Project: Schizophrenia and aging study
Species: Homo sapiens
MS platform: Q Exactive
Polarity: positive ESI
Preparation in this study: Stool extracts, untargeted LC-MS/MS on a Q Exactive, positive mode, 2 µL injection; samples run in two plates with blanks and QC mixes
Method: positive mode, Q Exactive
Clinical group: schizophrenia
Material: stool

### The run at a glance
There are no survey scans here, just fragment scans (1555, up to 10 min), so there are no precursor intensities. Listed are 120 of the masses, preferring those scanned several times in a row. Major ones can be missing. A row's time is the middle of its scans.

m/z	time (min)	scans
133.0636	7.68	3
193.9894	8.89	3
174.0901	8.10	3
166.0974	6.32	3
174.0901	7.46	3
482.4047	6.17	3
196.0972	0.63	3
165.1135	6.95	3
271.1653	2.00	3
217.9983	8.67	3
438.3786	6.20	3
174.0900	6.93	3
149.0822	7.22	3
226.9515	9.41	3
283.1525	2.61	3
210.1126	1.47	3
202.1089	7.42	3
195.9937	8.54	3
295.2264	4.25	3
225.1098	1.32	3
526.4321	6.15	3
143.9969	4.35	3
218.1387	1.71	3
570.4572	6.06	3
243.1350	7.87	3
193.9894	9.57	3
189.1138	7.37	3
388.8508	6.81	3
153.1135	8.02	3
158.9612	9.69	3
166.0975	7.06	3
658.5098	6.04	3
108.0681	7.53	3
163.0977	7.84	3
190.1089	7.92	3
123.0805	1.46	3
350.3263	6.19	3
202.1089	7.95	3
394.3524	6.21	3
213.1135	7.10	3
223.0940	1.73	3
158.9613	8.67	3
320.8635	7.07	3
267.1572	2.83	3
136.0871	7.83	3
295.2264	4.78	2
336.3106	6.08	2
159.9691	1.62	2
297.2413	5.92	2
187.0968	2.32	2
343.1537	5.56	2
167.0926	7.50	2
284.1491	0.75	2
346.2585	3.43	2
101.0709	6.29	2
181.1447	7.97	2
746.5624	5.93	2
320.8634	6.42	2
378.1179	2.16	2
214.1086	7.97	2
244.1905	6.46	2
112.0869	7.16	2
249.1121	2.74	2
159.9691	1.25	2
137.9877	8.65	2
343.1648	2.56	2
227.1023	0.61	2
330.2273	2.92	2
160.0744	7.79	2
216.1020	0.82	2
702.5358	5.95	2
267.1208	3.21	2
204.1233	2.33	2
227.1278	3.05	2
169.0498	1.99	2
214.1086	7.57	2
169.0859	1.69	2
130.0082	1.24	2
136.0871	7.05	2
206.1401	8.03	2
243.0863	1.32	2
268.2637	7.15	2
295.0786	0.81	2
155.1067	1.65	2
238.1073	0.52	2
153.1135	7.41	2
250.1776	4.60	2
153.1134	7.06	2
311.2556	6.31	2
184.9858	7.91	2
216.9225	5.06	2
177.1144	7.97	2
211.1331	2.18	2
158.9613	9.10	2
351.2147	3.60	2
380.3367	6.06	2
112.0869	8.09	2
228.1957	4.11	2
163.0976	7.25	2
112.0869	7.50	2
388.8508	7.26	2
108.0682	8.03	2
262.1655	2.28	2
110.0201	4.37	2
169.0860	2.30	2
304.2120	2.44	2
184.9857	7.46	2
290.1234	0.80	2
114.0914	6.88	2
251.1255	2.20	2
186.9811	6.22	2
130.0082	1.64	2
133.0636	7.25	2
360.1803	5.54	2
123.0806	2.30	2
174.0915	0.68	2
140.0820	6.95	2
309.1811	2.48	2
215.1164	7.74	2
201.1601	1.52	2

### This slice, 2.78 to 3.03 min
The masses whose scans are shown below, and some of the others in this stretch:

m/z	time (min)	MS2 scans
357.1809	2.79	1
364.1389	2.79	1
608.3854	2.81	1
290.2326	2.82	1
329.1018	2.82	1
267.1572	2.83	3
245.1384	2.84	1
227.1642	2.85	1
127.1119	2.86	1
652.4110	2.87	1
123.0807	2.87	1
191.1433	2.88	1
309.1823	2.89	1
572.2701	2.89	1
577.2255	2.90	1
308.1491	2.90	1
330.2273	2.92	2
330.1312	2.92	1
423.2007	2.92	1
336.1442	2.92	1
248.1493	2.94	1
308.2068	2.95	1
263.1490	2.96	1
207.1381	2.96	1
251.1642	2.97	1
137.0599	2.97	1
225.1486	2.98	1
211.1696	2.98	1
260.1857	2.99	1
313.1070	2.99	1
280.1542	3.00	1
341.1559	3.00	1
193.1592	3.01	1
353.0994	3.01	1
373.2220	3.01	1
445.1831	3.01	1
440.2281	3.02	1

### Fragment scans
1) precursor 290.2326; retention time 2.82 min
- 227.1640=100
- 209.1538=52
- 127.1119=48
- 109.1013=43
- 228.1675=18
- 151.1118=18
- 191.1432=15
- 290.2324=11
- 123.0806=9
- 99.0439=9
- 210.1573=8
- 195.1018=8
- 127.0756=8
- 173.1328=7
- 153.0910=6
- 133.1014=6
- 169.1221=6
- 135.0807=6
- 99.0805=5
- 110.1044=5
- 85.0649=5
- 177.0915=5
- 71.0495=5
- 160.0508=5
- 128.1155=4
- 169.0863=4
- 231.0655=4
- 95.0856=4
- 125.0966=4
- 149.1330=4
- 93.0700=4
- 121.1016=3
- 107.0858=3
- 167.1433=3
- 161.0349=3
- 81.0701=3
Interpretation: Likely formula C15H28O4 ([M+NH4]+, ion C15H32NO4+). Estimated probability 0.84.
Annotated peaks:
- 71.0495 C4H7O+
- 85.0649 C5H9O+
- 99.0439 C5H7O2+
- 99.0805 C6H11O+
- 109.1013 C8H13+
- 123.0806 C8H11O+
- 127.0756 C7H11O2+
- 127.1119 C8H15O+
- 133.1014 C10H13+
- 135.0807 C9H11O+
- 151.1118 C10H15O+
- 153.0910 C9H13O2+
- 173.1328 C13H17+
- 191.1432 C13H19O+
- 209.1538 C13H21O2+
- 227.1640 C13H23O3+
- 290.2324 precursor

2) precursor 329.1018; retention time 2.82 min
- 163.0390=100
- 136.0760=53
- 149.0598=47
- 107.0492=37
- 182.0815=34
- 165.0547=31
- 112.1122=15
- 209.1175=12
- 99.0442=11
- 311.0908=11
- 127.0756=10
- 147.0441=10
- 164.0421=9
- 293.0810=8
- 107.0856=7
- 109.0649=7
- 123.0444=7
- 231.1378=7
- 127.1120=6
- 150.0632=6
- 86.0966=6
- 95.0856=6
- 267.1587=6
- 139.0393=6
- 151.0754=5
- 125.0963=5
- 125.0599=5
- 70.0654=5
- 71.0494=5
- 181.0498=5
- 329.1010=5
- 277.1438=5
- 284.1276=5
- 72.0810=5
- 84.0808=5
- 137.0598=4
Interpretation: Likely formula C18H16O6 ([M+H]+, ion C18H17O6+). Estimated probability 0.75.
Annotated peaks:
- 71.0494 C4H7O+
- 95.0856 C7H11+
- 99.0442 C5H7O2+
- 107.0492 C7H7O+
- 107.0856 C8H11+
- 109.0649 C7H9O+
- 123.0444 C7H7O2+
- 125.0599 C7H9O2+
- 127.0756 C7H11O2+
- 137.0598 C8H9O2+
- 139.0393 C7H7O3+
- 147.0441 C9H7O2+
- 149.0598 C9H9O2+
- 151.0754 C9H11O2+
- 163.0390 C9H7O3+
- 165.0547 C9H9O3+
- 181.0498 C9H9O4+
- 293.0810 C18H13O4+ (2 H2O lost)
- 311.0908 C18H15O5+ (H2O lost)
- 329.1010 precursor

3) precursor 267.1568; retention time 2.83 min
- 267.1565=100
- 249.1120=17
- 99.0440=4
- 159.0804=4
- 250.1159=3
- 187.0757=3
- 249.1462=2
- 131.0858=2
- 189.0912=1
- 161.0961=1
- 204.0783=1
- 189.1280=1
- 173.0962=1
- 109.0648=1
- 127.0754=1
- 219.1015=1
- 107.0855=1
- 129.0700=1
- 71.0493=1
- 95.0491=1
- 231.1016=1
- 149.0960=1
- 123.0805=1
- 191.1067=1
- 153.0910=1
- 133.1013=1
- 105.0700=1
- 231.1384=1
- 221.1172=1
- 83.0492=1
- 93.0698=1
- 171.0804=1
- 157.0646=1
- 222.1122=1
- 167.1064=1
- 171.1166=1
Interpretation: Ion formula probably C13H24NaO4+. This ion alone may not settle the call.

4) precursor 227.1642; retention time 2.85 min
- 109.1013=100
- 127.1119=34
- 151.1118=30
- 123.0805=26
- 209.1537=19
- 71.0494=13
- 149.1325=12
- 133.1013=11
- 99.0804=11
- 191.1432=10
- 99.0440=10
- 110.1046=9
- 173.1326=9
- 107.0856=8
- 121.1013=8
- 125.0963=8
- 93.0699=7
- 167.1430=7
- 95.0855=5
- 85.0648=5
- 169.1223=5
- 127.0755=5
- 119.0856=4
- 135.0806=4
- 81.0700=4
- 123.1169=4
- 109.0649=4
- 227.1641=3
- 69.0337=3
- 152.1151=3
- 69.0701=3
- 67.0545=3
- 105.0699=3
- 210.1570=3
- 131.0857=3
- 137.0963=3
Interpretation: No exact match. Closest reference: 6-[(2Z)-pent-2-en-1-yl]oxan-2-one, CCC=CCC1CCCC(=O)O1 ([M+H]+ 169.1223), shifted by +58.0419 (+C3H6O). (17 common, 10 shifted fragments) Ion C13H23O3+, neutral C13H22O3. The link is tentative.
Annotated peaks:
- 67.0545 C5H7+
- 69.0337 C4H5O+
- 69.0701 C5H9+
- 71.0494 C4H7O+
- 81.0700 C6H9+
- 85.0648 C5H9O+
- 93.0699 C7H9+
- 95.0855 C7H11+
- 99.0440 C5H7O2+
- 105.0699 C8H9+
- 107.0856 C8H11+
- 109.0649 C7H9O+
- 109.1013 C8H13+
- 123.0805 C8H11O+
- 123.1169 C9H15+
- 125.0963 C8H13O+
- 127.0755 C7H11O2+
- 127.1119 C8H15O+
- 133.1013 C10H13+
- 137.0963 C9H13O+ (C4H10O2 lost)
- 151.1118 C10H15O+ (C3H8O2 lost)
- 167.1430 C11H19O+ (C2H4O2 lost)
- 169.1223 C10H17O2+ (C3H6O lost)
- 191.1432 C13H19O+ (2 H2O lost)
- 209.1537 C13H21O2+ (H2O lost)
- 227.1641 precursor

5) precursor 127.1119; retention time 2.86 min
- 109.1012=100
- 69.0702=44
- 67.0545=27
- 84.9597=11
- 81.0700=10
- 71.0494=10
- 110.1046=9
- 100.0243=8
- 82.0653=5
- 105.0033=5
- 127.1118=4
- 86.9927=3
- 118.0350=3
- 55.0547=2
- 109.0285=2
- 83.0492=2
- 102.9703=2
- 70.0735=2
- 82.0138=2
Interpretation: The ion is C8H15O+. Estimated probability 1.00.
Annotated peaks:
- 67.0545 C5H7+ (C3H8O lost)
- 69.0702 C5H9+ (C3H6O lost)
- 71.0494 C4H7O+ (C4H8 lost)
- 81.0700 C6H9+ (C2H6O lost)
- 109.1012 C8H13+ (H2O lost)
- 127.1118 precursor
Possible structures for C8H14O [M+H]+ (probability):
- sulcatone, CC(=O)CCC=C(C)C 17%
- 5-Octen-2-one, CCC=CCCC(C)=O 5%
- 5-Methyl-5-hepten-2-one, CC=C(C)CCC(C)=O 5%
- none of these 73%

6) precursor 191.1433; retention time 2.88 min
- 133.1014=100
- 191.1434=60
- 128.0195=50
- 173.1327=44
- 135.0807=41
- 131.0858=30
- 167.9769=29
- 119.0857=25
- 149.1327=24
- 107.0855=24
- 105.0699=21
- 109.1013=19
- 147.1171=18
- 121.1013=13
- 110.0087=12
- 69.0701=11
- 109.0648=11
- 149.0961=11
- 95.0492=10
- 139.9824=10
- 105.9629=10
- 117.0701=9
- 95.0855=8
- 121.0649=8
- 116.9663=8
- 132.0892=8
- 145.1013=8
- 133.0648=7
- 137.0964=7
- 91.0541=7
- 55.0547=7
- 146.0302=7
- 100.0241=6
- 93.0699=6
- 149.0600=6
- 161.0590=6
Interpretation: Comes out with scan 4, and together they fit one molecule, C13H22O3, as [M+H]+ there and [M+H-2H2O]+ here. That would make the ion C13H19O+.
Annotated peaks:
- 55.0547 C4H7+
- 69.0701 C5H9+
- 91.0541 C7H7+
- 93.0699 C7H9+ (C6H10O lost)
- 95.0492 C6H7O+ (C7H12 lost)
- 95.0855 C7H11+ (C6H8O lost)
- 105.0699 C8H9+ (C5H10O lost)
- 107.0855 C8H11+ (C5H8O lost)
- 109.0648 C7H9O+ (C6H10 lost)
- 109.1013 C8H13+ (C5H6O lost)
- 117.0701 C9H9+ (C4H10O lost)
- 119.0857 C9H11+ (C4H8O lost)
- 121.0649 C8H9O+ (C5H10 lost)
- 121.1013 C9H13+ (C4H6O lost)
- 131.0858 C10H11+ (C3H8O lost)
- 133.0648 C9H9O+ (C4H10 lost)
- 133.1014 C10H13+ (C3H6O lost)
- 135.0807 C9H11O+ (C4H8 lost)
- 137.0964 C9H13O+ (C4H6 lost)
- 145.1013 C11H13+ (C2H6O lost)
- 147.1171 C11H15+ (C2H4O lost)
- 149.0961 C10H13O+ (C3H6 lost)
- 149.1327 C11H17+ (C2H2O lost)
- 173.1327 C13H17+ (H2O lost)
- 191.1434 precursor

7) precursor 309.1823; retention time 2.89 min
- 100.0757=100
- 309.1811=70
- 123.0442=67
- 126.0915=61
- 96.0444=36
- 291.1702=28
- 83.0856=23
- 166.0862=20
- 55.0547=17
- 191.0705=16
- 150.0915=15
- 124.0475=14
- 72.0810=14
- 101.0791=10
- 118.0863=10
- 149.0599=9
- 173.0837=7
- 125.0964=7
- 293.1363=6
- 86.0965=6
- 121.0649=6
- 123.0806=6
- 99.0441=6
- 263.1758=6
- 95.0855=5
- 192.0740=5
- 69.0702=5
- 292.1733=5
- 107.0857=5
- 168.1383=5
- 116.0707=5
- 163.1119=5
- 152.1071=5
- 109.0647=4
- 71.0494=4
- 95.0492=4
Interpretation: Small ions: 150.0915 C9H12NO+, 126.0915 C7H12NO+, 125.0964 C8H13O+, 123.0806 C8H11O+, 123.0442 C7H7O2+, 121.0649 C8H9O+, 118.0863 C5H12NO2+, 100.0757 C5H10NO+, 99.0441 C5H7O2+, 96.0444 C5H6NO+, 95.0855 C7H11+, 86.0965 C5H12N+, 83.0856 C6H11+, 72.0810 C4H10N+, 69.0702 C5H9+, 55.0547 C4H7+. No confident formula. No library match.

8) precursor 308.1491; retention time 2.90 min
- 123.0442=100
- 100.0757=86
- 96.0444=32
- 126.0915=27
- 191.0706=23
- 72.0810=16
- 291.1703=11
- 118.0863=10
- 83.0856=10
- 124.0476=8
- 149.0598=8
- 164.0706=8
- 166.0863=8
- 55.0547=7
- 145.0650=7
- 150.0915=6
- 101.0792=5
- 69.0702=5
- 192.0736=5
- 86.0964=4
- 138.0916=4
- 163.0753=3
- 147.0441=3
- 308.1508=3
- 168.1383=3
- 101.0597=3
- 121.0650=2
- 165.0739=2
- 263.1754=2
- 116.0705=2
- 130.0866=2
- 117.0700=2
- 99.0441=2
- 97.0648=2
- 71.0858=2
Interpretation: The ion is C16H22NO5+. Estimated probability 0.93.
Annotated peaks:
- 55.0547 C4H7+
- 69.0702 C5H9+
- 72.0810 C4H10N+
- 83.0856 C6H11+
- 86.0964 C5H12N+
- 96.0444 C5H6NO+
- 100.0757 C5H10NO+
- 118.0863 C5H12NO2+
- 123.0442 C7H7O2+
- 126.0915 C7H12NO+
- 145.0650 C10H9O+
- 149.0598 C9H9O2+
- 150.0915 C9H12NO+
- 164.0706 C9H10NO2+
- 166.0863 C9H12NO2+
- 191.0706 C11H11O3+
- 308.1508 precursor

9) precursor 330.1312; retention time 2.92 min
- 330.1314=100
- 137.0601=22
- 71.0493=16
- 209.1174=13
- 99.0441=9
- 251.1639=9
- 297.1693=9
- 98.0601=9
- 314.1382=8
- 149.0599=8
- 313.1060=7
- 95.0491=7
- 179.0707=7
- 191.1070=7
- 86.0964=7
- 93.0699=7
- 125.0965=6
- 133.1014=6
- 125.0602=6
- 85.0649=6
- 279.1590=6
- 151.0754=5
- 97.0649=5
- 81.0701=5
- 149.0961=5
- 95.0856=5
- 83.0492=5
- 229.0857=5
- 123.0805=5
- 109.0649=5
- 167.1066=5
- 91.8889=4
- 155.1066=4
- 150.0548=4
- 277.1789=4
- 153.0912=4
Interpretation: Ion formula probably C16H21NNaO5+. Estimated probability 0.58.
Annotated peaks:
- 71.0493 C4H7O+
- 81.0701 C6H9+
- 83.0492 C5H7O+
- 85.0649 C5H9O+
- 86.0964 C5H12N+
- 93.0699 C7H9+
- 95.0491 C6H7O+
- 95.0856 C7H11+
- 97.0649 C6H9O+
- 98.0601 C5H8NO+
- 99.0441 C5H7O2+
- 109.0649 C7H9O+
- 123.0805 C8H11O+
- 125.0602 C7H9O2+
- 125.0965 C8H13O+
- 133.1014 C10H13+
- 137.0601 C8H9O2+
- 149.0599 C9H9O2+
- 149.0961 C10H13O+
- 150.0548 C8H8NO2+
- 151.0754 C9H11O2+
- 153.0912 C9H13O2+
- 155.1066 C9H15O2+
- 167.1066 C10H15O2+
- 179.0707 C10H11O3+
- 191.1070 C12H15O2+
- 209.1174 C12H17O3+
- 229.0857 C14H13O3+
- 313.1060 C16H18NaO5+ (NH3 lost)
- 330.1314 precursor

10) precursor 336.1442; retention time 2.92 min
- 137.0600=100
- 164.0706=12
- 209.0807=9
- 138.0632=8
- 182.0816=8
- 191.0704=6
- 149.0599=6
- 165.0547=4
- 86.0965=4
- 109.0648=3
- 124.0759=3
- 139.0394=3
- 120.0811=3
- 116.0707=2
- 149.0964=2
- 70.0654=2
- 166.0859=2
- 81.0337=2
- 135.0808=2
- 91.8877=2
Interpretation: Likely formula C17H21NO6 ([M+H]+, ion C17H22NO6+). Estimated probability 0.83.
Annotated peaks:
- 137.0600 C8H9O2+
- 149.0599 C9H9O2+
- 164.0706 C9H10NO2+
- 165.0547 C9H9O3+
- 182.0816 C9H12NO3+
- 191.0704 C11H11O3+
- 209.0807 C11H13O4+

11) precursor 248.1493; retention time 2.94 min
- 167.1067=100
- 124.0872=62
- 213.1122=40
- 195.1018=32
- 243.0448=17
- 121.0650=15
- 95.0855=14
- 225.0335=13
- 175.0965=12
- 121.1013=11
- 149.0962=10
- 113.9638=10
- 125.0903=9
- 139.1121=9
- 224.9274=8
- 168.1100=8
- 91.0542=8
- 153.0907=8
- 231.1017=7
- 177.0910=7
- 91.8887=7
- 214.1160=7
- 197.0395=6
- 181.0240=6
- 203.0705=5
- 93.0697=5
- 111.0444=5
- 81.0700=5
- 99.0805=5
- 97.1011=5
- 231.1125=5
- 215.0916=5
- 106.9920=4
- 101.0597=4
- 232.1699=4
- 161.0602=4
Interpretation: Likely formula C11H18O5 ([M+NH4]+, ion C11H22NO5+). Estimated probability 0.96.
Annotated peaks:
- 81.0700 C6H9+
- 91.0542 C7H7+
- 93.0697 C7H9+
- 95.0855 C7H11+
- 97.1011 C7H13+
- 99.0805 C6H11O+
- 101.0597 C5H9O2+
- 111.0444 C6H7O2+
- 121.0650 C8H9O+
- 121.1013 C9H13+
- 139.1121 C9H15O+
- 149.0962 C10H13O+
- 153.0907 C9H13O2+
- 167.1067 C10H15O2+
- 175.0965 C8H15O4+ (C3H7NO lost)
- 177.0910 C11H13O2+
- 195.1018 C11H15O3+ (2 H2O + NH3 lost)
- 213.1122 C11H17O4+ (H2O + NH3 lost)
Possible structures for C11H18O5 [M+NH4]+ (probability):
- 4-oxoundecanedioic acid, O=C(O)CCCCCCC(=O)CCC(=O)O (in silico) 7%
- 5-oxoundecanedioic acid, O=C(O)CCCCCC(=O)CCCC(=O)O 4%
- none of these 89%

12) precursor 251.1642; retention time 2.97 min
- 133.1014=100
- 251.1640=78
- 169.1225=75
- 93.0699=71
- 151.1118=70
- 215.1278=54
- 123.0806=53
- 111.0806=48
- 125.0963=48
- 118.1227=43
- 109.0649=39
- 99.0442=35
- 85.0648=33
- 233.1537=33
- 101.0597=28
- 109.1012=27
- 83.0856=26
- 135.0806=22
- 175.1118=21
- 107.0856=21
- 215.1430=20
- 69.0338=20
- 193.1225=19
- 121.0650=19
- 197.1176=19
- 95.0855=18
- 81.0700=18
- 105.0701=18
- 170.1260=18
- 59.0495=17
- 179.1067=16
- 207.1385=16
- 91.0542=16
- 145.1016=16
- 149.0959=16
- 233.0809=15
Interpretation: The ion is C15H23O3+. Estimated probability 1.00.
Annotated peaks:
- 59.0495 C3H7O+
- 69.0338 C4H5O+
- 81.0700 C6H9+
- 83.0856 C6H11+
- 85.0648 C5H9O+
- 91.0542 C7H7+
- 93.0699 C7H9+
- 95.0855 C7H11+
- 99.0442 C5H7O2+
- 101.0597 C5H9O2+
- 105.0701 C8H9+
- 107.0856 C8H11+
- 109.0649 C7H9O+
- 109.1012 C8H13+
- 111.0806 C7H11O+
- 121.0650 C8H9O+
- 123.0806 C8H11O+
- 125.0963 C8H13O+
- 133.1014 C10H13+
- 135.0806 C9H11O+
- 145.1016 C11H13+
- 149.0959 C10H13O+
- 151.1118 C10H15O+
- 169.1225 C10H17O2+ (C5H6O lost)
- 175.1118 C12H15O+ (C3H8O2 lost)
- 179.1067 C11H15O2+ (C4H8O lost)
- 193.1225 C12H17O2+ (C3H6O lost)
- 197.1176 C11H17O3+ (C4H6 lost)
- 207.1385 C13H19O2+ (C2H4O lost)
- 215.1430 C15H19O+ (2 H2O lost)
- 233.1537 C15H21O2+ (H2O lost)
- 251.1640 precursor

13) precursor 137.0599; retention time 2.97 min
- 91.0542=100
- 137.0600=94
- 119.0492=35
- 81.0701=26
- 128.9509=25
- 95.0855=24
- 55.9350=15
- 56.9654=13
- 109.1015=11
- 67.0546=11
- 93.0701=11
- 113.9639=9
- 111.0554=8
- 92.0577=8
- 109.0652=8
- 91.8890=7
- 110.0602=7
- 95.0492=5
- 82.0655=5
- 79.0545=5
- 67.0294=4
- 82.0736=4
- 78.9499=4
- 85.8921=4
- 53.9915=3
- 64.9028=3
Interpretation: [M+H]+ of C8H8O2; best candidate, uncertain: Phenylacetic acid, O=C(O)Cc1ccccc1. This scan alone may not settle the call. Estimated probability 0.64.
Annotated peaks:
- 67.0546 C5H7+ (C3H2O2 lost)
- 79.0545 C6H7+ (C2H2O2 lost)
- 81.0701 C6H9+ (C2O2 lost)
- 91.0542 C7H7+ (CH2O2 lost)
- 93.0701 C7H9+ (CO2 lost)
- 95.0492 C6H7O+ (C2H2O lost)
- 109.0652 C7H9O+ (CO lost)
- 119.0492 C8H7O+ (H2O lost)
- 137.0600 precursor
Possible structures for C8H8O2 [M+H]+ (probability):
- Phenylacetic acid, O=C(O)Cc1ccccc1 64%
- 2'-Hydroxyacetophenone, CC(=O)c1ccccc1O 4%
- 3,4-Dihydroxystyrene, C=Cc1ccc(O)c(O)c1 3%
- none of these 29%

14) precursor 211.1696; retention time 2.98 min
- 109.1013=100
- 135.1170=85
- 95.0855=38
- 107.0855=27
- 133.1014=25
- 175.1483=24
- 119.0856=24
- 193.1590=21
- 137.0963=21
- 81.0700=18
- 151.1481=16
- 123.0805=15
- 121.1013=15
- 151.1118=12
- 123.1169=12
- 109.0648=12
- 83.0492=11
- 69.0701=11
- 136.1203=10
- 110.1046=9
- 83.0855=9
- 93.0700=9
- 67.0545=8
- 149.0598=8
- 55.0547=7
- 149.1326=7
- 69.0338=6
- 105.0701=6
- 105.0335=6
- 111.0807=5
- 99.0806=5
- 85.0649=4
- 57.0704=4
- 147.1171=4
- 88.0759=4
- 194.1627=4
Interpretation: The ion is C13H23O2+. Estimated probability 1.00.
Annotated peaks:
- 55.0547 C4H7+
- 57.0704 C4H9+
- 67.0545 C5H7+
- 69.0338 C4H5O+
- 69.0701 C5H9+
- 81.0700 C6H9+
- 83.0492 C5H7O+
- 83.0855 C6H11+
- 85.0649 C5H9O+
- 93.0700 C7H9+
- 95.0855 C7H11+
- 99.0806 C6H11O+
- 105.0701 C8H9+
- 107.0855 C8H11+
- 109.0648 C7H9O+
- 109.1013 C8H13+
- 111.0807 C7H11O+
- 121.1013 C9H13+ (C4H10O2 lost)
- 123.0805 C8H11O+ (C5H12O lost)
- 123.1169 C9H15+ (C4H8O2 lost)
- 133.1014 C10H13+
- 135.1170 C10H15+ (C3H8O2 lost)
- 137.0963 C9H13O+ (C4H10O lost)
- 147.1171 C11H15+
- 149.1326 C11H17+ (C2H6O2 lost)
- 151.1118 C10H15O+ (C3H8O lost)
- 151.1481 C11H19+ (C2H4O2 lost)
- 175.1483 C13H19+ (2 H2O lost)
- 193.1590 C13H21O+ (H2O lost)

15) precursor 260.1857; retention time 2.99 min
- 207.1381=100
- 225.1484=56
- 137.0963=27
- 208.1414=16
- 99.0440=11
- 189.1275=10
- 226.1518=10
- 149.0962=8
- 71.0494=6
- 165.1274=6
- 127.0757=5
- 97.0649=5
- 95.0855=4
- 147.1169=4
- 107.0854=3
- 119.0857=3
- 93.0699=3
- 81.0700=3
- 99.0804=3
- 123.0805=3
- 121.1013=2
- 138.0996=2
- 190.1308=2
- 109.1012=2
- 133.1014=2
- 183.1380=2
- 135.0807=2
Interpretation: Likely formula C13H22O4 ([M+NH4]+, ion C13H26NO4+). Estimated probability 0.99.
Annotated peaks:
- 71.0494 C4H7O+
- 97.0649 C6H9O+
- 99.0440 C5H7O2+
- 127.0757 C7H11O2+
- 137.0963 C9H13O+
- 149.0962 C10H13O+
- 165.1274 C11H17O+
- 189.1275 C13H17O+
- 207.1381 C13H19O2+ (2 H2O + NH3 lost)
- 225.1484 C13H21O3+ (H2O + NH3 lost)

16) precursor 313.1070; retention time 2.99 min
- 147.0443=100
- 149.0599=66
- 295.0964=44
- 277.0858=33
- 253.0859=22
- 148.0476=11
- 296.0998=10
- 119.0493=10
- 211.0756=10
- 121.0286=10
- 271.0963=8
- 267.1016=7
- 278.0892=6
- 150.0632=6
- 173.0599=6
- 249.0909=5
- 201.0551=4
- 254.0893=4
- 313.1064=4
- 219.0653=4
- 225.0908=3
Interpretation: The ion is C18H17O5+. Estimated probability 1.00.
Annotated peaks:
- 119.0493 C8H7O+
- 121.0286 C7H5O2+
- 147.0443 C9H7O2+
- 149.0599 C9H9O2+
- 173.0599 C11H9O2+
- 201.0551 C12H9O3+
- 211.0756 C14H11O2+
- 249.0909 C17H13O2+ (CH2O2 + H2O lost)
- 253.0859 C16H13O3+ (C2H4O2 lost)
- 267.1016 C17H15O3+ (CH2O2 lost)
- 271.0963 C16H15O4+ (C2H2O lost)
- 277.0858 C18H13O3+ (2 H2O lost)
- 295.0964 C18H15O4+ (H2O lost)
- 313.1064 precursor

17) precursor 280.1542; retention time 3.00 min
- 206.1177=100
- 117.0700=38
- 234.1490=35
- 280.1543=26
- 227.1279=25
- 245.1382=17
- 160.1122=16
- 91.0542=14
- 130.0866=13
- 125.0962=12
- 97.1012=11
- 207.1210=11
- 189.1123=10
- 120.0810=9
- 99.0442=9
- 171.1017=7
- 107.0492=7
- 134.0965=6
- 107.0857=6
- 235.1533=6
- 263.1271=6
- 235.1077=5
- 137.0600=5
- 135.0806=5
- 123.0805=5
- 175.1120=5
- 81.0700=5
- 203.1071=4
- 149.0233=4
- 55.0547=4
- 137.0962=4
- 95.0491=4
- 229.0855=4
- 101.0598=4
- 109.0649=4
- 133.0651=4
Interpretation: The ion is C15H22NO4+. Estimated probability 1.00. Class: Carboxylic acids and derivatives.
Annotated peaks:
- 55.0547 C4H7+
- 81.0700 C6H9+
- 91.0542 C7H7+
- 95.0491 C6H7O+
- 97.1012 C7H13+
- 99.0442 C5H7O2+
- 107.0492 C7H7O+
- 107.0857 C8H11+
- 117.0700 C9H9+
- 120.0810 C8H10N+
- 123.0805 C8H11O+
- 125.0962 C8H13O+
- 130.0866 C6H12NO2+
- 134.0965 C9H12N+
- 135.0806 C9H11O+
- 137.0600 C8H9O2+
- 137.0962 C9H13O+
- 149.0233 C8H5O3+
- 160.1122 C11H14N+
- 171.1017 C9H15O3+
- 175.1120 C12H15O+
- 189.1123 C9H17O4+ (C6H5N lost)
- 203.1071 C13H15O2+ (C2H7NO2 lost)
- 206.1177 C12H16NO2+ (C3H6O2 lost)
- 227.1279 C12H19O4+ (C3H3N lost)
- 234.1490 C14H20NO2+ (CH2O2 lost)
- 263.1271 C15H19O4+ (NH3 lost)
- 280.1543 precursor

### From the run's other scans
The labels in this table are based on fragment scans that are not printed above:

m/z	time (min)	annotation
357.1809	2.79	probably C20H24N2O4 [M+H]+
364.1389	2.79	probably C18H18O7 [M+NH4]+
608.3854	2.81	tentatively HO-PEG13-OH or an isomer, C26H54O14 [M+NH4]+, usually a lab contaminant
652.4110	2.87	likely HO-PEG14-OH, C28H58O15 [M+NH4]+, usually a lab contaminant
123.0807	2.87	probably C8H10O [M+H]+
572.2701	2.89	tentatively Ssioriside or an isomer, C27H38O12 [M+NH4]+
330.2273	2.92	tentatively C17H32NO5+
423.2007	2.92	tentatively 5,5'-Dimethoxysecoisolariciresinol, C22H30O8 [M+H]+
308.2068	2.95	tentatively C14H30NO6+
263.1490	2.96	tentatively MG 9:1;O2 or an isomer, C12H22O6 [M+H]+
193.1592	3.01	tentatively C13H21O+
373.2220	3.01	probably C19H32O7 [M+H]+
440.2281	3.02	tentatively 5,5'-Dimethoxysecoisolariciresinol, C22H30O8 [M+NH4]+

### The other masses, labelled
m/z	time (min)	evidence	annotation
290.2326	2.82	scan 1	probably C15H28O4 [M+NH4]+
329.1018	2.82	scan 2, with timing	probably [M+H-H2O]+ of the molecule that gives 364.1389 (C18H18O7)
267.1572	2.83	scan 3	tentatively C13H24NaO4+
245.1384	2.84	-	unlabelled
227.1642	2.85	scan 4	probably C13H22O3 [M+H]+
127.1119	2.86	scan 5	C8H15O+
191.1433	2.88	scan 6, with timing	probably [M+H-2H2O]+ of the molecule that gives 227.1642 (C13H22O3)
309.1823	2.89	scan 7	unlabelled
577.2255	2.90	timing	probably [M+Na]+ of the molecule that gives 572.2701 (tentatively Ssioriside or an isomer)
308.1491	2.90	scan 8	C16H22NO5+
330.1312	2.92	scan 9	tentatively C16H21NNaO5+
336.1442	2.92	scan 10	probably C17H21NO6 [M+H]+
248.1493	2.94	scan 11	probably C11H18O5 [M+NH4]+
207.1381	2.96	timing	probably [M+H-2H2O]+ of the molecule that gives 260.1857 (C13H22O4)
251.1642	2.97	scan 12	C15H23O3+
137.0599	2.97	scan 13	tentatively Phenylacetic acid, C8H8O2 [M+H]+
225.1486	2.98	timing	probably [M+H-H2O]+ of the molecule that gives 260.1857 (C13H22O4)
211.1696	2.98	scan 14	C13H23O2+
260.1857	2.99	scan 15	probably C13H22O4 [M+NH4]+
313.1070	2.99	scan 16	C18H17O5+
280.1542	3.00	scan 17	C15H22NO4+
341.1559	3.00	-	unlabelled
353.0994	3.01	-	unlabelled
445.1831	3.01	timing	probably [M+Na]+ of the molecule that gives 440.2281 (tentatively 5,5'-Dimethoxysecoisolariciresinol)

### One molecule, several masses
- At 2.79 min, 2 masses probably come from one molecule, C18H18O7: 364.1389 [M+NH4]+ and 329.1018 [M+H-H2O]+.
- At 2.85 min, 2 masses probably come from one molecule, C13H22O3: 227.1642 [M+H]+ and 191.1433 [M+H-2H2O]+.
- At 2.89 min, 2 masses probably come from one molecule, tentatively Ssioriside or an isomer (C27H38O12): 572.2701 [M+NH4]+ and 577.2255 [M+Na]+.
- At 2.99 min, 3 masses probably come from one molecule, C13H22O4: 260.1857 [M+NH4]+, 225.1486 [M+H-H2O]+ and 207.1381 [M+H-2H2O]+.
- At 3.02 min, 2 masses probably come from one molecule, tentatively 5,5'-Dimethoxysecoisolariciresinol (C22H30O8): 440.2281 [M+NH4]+ and 445.1831 [M+Na]+.